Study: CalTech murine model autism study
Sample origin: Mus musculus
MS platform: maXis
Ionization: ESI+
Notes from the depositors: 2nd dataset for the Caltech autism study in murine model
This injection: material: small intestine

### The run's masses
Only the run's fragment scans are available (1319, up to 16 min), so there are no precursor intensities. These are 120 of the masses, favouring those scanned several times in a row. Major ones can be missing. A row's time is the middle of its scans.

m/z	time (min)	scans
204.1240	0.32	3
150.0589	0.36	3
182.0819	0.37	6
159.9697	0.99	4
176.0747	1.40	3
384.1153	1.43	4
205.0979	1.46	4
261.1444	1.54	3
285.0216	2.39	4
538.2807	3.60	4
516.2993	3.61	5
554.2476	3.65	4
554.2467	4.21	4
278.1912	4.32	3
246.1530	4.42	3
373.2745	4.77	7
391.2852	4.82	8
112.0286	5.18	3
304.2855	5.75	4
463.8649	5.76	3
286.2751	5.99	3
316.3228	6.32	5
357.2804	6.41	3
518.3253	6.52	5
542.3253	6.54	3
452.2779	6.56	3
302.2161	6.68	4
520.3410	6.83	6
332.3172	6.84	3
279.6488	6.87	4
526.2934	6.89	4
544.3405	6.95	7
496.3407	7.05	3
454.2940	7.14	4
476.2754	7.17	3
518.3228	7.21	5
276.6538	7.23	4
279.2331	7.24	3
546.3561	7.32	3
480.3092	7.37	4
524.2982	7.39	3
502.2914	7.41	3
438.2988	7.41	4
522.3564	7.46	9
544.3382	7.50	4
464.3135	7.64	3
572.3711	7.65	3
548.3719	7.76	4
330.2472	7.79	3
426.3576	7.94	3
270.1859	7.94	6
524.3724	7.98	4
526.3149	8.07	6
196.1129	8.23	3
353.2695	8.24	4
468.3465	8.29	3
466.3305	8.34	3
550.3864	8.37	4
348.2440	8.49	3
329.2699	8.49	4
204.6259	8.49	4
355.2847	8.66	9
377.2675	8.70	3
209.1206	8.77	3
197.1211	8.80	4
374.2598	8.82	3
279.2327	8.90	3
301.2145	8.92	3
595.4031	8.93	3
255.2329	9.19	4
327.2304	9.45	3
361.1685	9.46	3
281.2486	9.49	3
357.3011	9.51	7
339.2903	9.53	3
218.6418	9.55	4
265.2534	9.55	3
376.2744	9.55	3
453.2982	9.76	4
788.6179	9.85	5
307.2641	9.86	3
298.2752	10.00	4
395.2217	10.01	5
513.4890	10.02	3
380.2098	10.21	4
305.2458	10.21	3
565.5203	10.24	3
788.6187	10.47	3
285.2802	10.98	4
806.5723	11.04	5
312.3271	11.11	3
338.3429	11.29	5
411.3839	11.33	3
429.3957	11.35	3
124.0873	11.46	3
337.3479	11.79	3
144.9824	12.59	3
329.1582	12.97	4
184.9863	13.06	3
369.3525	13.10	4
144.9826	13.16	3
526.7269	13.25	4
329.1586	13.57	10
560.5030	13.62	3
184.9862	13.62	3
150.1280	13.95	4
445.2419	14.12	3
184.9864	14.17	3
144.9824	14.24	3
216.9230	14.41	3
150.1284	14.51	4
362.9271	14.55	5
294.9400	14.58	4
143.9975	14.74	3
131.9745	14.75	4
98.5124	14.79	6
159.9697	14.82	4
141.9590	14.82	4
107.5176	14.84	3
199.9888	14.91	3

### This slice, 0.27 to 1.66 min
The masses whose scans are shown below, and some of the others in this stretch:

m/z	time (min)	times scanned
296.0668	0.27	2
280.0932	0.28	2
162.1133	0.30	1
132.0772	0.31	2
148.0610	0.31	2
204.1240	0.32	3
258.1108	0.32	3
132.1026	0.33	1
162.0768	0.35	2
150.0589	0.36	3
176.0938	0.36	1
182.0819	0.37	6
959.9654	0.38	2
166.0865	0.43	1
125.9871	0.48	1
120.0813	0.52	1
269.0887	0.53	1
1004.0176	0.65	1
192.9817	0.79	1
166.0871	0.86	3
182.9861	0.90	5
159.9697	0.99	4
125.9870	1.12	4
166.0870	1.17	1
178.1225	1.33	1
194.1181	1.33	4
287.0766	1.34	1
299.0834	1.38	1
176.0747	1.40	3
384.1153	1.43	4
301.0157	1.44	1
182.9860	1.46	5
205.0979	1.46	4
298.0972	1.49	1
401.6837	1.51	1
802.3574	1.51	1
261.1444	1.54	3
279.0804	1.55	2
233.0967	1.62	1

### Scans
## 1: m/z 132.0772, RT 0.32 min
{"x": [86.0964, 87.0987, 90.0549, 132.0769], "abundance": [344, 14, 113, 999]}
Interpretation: Composition C4H10N3O2+; not identified further.

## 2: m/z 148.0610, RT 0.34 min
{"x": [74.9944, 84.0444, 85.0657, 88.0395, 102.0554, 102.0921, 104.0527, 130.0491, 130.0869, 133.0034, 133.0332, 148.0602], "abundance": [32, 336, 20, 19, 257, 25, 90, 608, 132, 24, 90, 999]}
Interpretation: Composition C5H10NO4+; not identified further. A better scan would help confirm this.

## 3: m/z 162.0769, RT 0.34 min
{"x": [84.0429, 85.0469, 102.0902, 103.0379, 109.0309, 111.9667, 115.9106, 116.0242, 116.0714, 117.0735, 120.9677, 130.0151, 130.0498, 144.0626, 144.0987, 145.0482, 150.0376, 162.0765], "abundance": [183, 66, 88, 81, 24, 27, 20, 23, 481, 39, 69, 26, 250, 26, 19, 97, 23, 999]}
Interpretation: Likely Glutamic acid gamma methyl ester, COC(=O)CCC(N)C(=O)O (C6H11NO4, [M+H]+). Likely class: Carboxylic acids and derivatives. A better scan would help confirm this.
Candidates for C6H11NO4 [M+H]+, with the chance of each:
- Glutamic acid gamma methyl ester, COC(=O)CCC(N)C(=O)O, p=0.80
- not listed, p=0.20

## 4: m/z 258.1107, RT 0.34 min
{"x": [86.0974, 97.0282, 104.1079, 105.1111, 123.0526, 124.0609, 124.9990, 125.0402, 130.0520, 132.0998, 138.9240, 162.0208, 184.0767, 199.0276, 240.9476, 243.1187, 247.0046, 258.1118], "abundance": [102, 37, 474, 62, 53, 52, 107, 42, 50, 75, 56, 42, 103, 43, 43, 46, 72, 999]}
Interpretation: Fragments: 104.1079 C5H14NO+, 97.0282 C5H5O2+, 86.0974 C5H12N+. Best ion formula, uncertain: C8H21NO6P+.

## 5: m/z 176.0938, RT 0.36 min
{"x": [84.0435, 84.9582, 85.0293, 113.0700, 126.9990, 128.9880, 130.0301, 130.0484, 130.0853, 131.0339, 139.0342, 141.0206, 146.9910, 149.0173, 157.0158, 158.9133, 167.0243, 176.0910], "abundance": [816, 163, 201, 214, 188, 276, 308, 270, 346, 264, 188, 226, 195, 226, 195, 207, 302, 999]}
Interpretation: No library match. Formula: undetermined. Precursor loses C3H9NO2 to 85.0293. Small ions: 85.0293 C4H5O2+.

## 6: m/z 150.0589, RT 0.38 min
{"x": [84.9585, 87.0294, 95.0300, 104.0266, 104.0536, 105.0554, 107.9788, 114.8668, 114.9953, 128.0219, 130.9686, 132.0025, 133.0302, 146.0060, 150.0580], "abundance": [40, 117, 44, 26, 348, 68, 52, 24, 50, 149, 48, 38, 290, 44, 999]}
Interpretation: Composition C5H12NO2S+; not identified further. A better scan would help confirm this.

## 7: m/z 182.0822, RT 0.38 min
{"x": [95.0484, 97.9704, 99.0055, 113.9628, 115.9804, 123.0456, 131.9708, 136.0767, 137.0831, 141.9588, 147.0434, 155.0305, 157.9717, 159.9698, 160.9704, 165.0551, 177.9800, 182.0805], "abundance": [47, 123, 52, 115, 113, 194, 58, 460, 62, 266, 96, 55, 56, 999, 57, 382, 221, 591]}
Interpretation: Assigned product ions: 165.0551 C9H9O3+, 136.0767 C8H10NO+. Composition C9H12NO3+; not identified further. Some main peaks are unassigned, so the spectrum may be mixed.

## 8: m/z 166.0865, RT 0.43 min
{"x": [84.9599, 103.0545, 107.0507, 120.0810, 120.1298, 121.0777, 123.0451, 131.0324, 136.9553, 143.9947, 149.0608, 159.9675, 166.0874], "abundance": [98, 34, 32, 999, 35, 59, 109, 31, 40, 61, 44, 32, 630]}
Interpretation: Composition C9H12NO2+; not identified further. A better scan would help confirm this.
Candidates, with the chance of each:
- Cinnamic acid, O=C(O)C=Cc1ccccc1 as [M+NH4]+, p=0.20
- Phenylalanine, NC(Cc1ccccc1)C(=O)O as [M+H]+, p=0.09
- not listed, p=0.71

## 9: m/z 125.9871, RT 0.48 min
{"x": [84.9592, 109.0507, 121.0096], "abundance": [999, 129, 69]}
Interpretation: Likely calcium adduct ion: CaC3H4NO2+. A better scan would help confirm this.

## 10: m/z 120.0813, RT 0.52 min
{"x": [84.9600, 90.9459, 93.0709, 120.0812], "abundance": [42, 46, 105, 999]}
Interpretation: Best ion formula, uncertain: C8H10N+.

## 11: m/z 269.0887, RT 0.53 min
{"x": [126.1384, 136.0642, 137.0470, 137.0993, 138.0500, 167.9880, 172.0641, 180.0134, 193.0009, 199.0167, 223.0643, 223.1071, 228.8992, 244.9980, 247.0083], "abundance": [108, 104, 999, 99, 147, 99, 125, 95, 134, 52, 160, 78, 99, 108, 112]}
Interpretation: Best ion formula, uncertain: C10H13N4O5+.
Candidates for C10H12N4O5 [M+H]+, with the chance of each:
- Inosine, O=c1nc[nH]c2c1ncn2C1OC(CO)C(O)C1O, p=0.22
- Allopurinol riboside, OCC1OC(n2ncc3c(O)ncnc32)C(O)C1O, p=0.08
- not listed, p=0.70

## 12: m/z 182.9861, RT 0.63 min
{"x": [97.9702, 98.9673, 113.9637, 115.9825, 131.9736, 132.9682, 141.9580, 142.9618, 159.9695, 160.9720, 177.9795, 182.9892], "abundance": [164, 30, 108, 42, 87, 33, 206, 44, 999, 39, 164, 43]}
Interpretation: Likely inorganic or metal-containing ion.

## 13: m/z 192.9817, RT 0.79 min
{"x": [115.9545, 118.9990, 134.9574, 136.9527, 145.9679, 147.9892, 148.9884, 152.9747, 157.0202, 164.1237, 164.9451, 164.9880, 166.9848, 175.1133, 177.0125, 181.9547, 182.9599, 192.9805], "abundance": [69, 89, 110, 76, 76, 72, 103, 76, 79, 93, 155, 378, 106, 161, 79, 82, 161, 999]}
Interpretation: Likely inorganic or metal-containing ion.

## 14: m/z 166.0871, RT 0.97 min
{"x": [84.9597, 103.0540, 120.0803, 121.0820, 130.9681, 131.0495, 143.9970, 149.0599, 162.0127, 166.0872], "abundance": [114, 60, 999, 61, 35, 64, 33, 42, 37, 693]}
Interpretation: Likely Phenylalanine, NC(Cc1ccccc1)C(=O)O (C9H11NO2, [M+H]+). A better scan would help confirm this.
Candidates for C9H11NO2 [M+H]+, with the chance of each:
- Phenylalanine, NC(Cc1ccccc1)C(=O)O, p=0.83
- not listed, p=0.17

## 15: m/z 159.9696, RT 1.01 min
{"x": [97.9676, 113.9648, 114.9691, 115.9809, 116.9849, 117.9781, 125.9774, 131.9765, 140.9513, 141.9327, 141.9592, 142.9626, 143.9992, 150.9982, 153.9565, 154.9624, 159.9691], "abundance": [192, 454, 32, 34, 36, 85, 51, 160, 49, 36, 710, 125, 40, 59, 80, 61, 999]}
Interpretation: Likely inorganic or metal-containing ion.

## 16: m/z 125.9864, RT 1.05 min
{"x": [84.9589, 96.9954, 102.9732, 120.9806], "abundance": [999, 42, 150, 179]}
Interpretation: Likely calcium adduct ion: CaC3H4NO2+.

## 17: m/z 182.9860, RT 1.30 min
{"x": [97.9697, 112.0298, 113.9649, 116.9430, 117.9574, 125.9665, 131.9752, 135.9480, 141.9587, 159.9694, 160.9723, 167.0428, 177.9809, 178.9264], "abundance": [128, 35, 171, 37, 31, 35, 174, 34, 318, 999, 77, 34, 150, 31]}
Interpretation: Likely inorganic or metal-containing ion.

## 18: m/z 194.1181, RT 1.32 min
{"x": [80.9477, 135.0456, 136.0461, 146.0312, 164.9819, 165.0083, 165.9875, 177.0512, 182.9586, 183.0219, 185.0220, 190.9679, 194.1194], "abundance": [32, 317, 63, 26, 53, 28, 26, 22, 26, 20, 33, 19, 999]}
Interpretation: Best ion formula, uncertain: C11H16NO2+.

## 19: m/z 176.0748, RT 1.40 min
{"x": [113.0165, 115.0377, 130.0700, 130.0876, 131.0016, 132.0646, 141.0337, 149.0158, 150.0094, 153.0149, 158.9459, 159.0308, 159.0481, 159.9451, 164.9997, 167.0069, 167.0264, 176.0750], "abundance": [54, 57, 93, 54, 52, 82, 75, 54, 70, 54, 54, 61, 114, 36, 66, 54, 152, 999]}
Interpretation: Best ion formula, uncertain: C7H14NO2S+. A better scan would help confirm this.

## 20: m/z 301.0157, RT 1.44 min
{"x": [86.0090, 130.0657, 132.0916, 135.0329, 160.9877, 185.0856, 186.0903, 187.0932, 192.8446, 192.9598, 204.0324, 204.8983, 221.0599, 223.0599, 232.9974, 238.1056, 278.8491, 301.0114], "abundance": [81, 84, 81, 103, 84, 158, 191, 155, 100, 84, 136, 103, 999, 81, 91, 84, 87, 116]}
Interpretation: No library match. Formula: undetermined. Precursor loses SO3 to 221.0599.

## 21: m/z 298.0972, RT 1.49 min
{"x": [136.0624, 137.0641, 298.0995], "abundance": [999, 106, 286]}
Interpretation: [M+H]+ of C11H15N5O3S; best candidate, uncertain: 5'-methylthioadenosine, CSCC1OC(n2cnc3c(N)ncnc32)C(O)C1O. Likely class: 5'-deoxyribonucleosides.
Candidates for C11H15N5O3S [M+H]+, with the chance of each:
- 5'-methylthioadenosine, CSCC1OC(n2cnc3c(N)ncnc32)C(O)C1O, p=0.53
- not listed, p=0.47

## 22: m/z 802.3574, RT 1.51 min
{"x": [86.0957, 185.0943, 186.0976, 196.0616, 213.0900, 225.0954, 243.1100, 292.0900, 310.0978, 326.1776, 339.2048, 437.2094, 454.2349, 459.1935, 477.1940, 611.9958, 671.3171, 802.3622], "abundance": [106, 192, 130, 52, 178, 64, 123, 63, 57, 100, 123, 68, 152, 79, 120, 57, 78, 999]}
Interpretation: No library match. Formula: undetermined.

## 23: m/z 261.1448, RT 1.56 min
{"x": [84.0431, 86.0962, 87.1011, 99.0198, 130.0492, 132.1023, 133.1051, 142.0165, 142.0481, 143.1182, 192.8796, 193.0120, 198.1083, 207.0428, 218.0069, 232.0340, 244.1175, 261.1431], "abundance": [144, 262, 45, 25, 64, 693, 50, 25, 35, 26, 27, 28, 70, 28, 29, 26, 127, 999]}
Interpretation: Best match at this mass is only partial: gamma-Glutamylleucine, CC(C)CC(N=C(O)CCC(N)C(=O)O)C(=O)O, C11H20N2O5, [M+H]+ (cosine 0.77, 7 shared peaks). Tentative formulas, best first: C11H21N2O5+, score 0.81. If right, neutral C11H20N2O5, [M+H]+. Assuming C11H21N2O5+: peaks explained: 132.1023 C6H14NO2+, 86.0962 C5H12N+. Precursor loses NH3 to 244.1175, C5H7NO3 to 132.1023.

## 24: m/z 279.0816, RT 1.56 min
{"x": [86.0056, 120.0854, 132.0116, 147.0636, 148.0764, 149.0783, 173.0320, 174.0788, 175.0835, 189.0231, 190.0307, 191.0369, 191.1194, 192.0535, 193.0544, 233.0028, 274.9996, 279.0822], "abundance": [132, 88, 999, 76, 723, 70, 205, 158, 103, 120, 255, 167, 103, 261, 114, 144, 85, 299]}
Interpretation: Best ion formula, uncertain: C13H15N2O3S+. A better scan would help confirm this.
Candidates for C13H14N2O3S [M+H]+, with the chance of each:
- O=C(O)C1CSC(Cc2c[nH]c3ccc(O)cc23)N1, p=0.31
- not listed, p=0.69

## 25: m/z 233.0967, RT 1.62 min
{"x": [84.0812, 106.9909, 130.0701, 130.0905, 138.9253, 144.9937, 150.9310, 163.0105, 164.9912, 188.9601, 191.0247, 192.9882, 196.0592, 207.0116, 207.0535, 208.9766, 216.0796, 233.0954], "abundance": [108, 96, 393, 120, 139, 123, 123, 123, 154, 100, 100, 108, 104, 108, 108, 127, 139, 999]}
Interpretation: Best ion formula, uncertain: C9H17N2O3S+. A better scan would help confirm this. Some main peaks are unassigned, so the spectrum may be mixed.

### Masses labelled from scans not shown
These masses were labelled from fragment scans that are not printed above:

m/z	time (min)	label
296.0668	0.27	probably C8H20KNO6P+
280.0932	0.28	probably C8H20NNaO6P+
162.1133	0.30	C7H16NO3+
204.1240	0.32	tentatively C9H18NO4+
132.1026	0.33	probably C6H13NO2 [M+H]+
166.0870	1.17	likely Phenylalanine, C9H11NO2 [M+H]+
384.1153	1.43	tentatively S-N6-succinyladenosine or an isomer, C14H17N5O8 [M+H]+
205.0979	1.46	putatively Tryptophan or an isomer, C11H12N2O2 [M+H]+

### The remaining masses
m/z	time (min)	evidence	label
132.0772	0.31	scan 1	probably C4H10N3O2+
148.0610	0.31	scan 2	probably C5H10NO4+
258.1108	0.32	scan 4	tentatively C8H21NO6P+
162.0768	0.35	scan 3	likely Glutamic acid gamma methyl ester, C6H11NO4 [M+H]+
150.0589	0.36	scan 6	probably C5H12NO2S+
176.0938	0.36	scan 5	unassigned
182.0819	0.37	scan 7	probably C9H12NO3+ (the spectrum may be mixed)
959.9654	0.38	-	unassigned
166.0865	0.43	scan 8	probably C9H12NO2+
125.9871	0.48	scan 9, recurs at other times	probably a calcium adduct ion (perhaps background, or a peak's tail)
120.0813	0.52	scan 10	tentatively C8H10N+
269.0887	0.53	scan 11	tentatively C10H13N4O5+
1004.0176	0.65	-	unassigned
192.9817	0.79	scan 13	probably an inorganic or metal-containing ion
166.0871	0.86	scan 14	likely Phenylalanine, C9H11NO2 [M+H]+
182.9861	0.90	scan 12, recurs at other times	probably an inorganic or metal-containing ion (perhaps background, or a peak's tail)
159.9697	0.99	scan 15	probably an inorganic or metal-containing ion
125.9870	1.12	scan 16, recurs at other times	probably a calcium adduct ion (perhaps background, or a peak's tail)
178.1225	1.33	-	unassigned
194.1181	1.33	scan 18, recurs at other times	tentatively C11H16NO2+ (perhaps background, or a peak's tail)
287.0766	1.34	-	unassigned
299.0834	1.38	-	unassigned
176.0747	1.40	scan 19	tentatively C7H14NO2S+
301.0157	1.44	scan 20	unassigned
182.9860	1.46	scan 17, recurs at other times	probably an inorganic or metal-containing ion (perhaps background, or a peak's tail)
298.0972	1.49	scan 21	tentatively 5'-methylthioadenosine, C11H15N5O3S [M+H]+
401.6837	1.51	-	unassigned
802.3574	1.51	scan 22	unassigned
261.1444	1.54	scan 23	unassigned
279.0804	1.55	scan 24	tentatively C13H15N2O3S+
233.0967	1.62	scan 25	tentatively C9H17N2O3S+ (the spectrum may be mixed)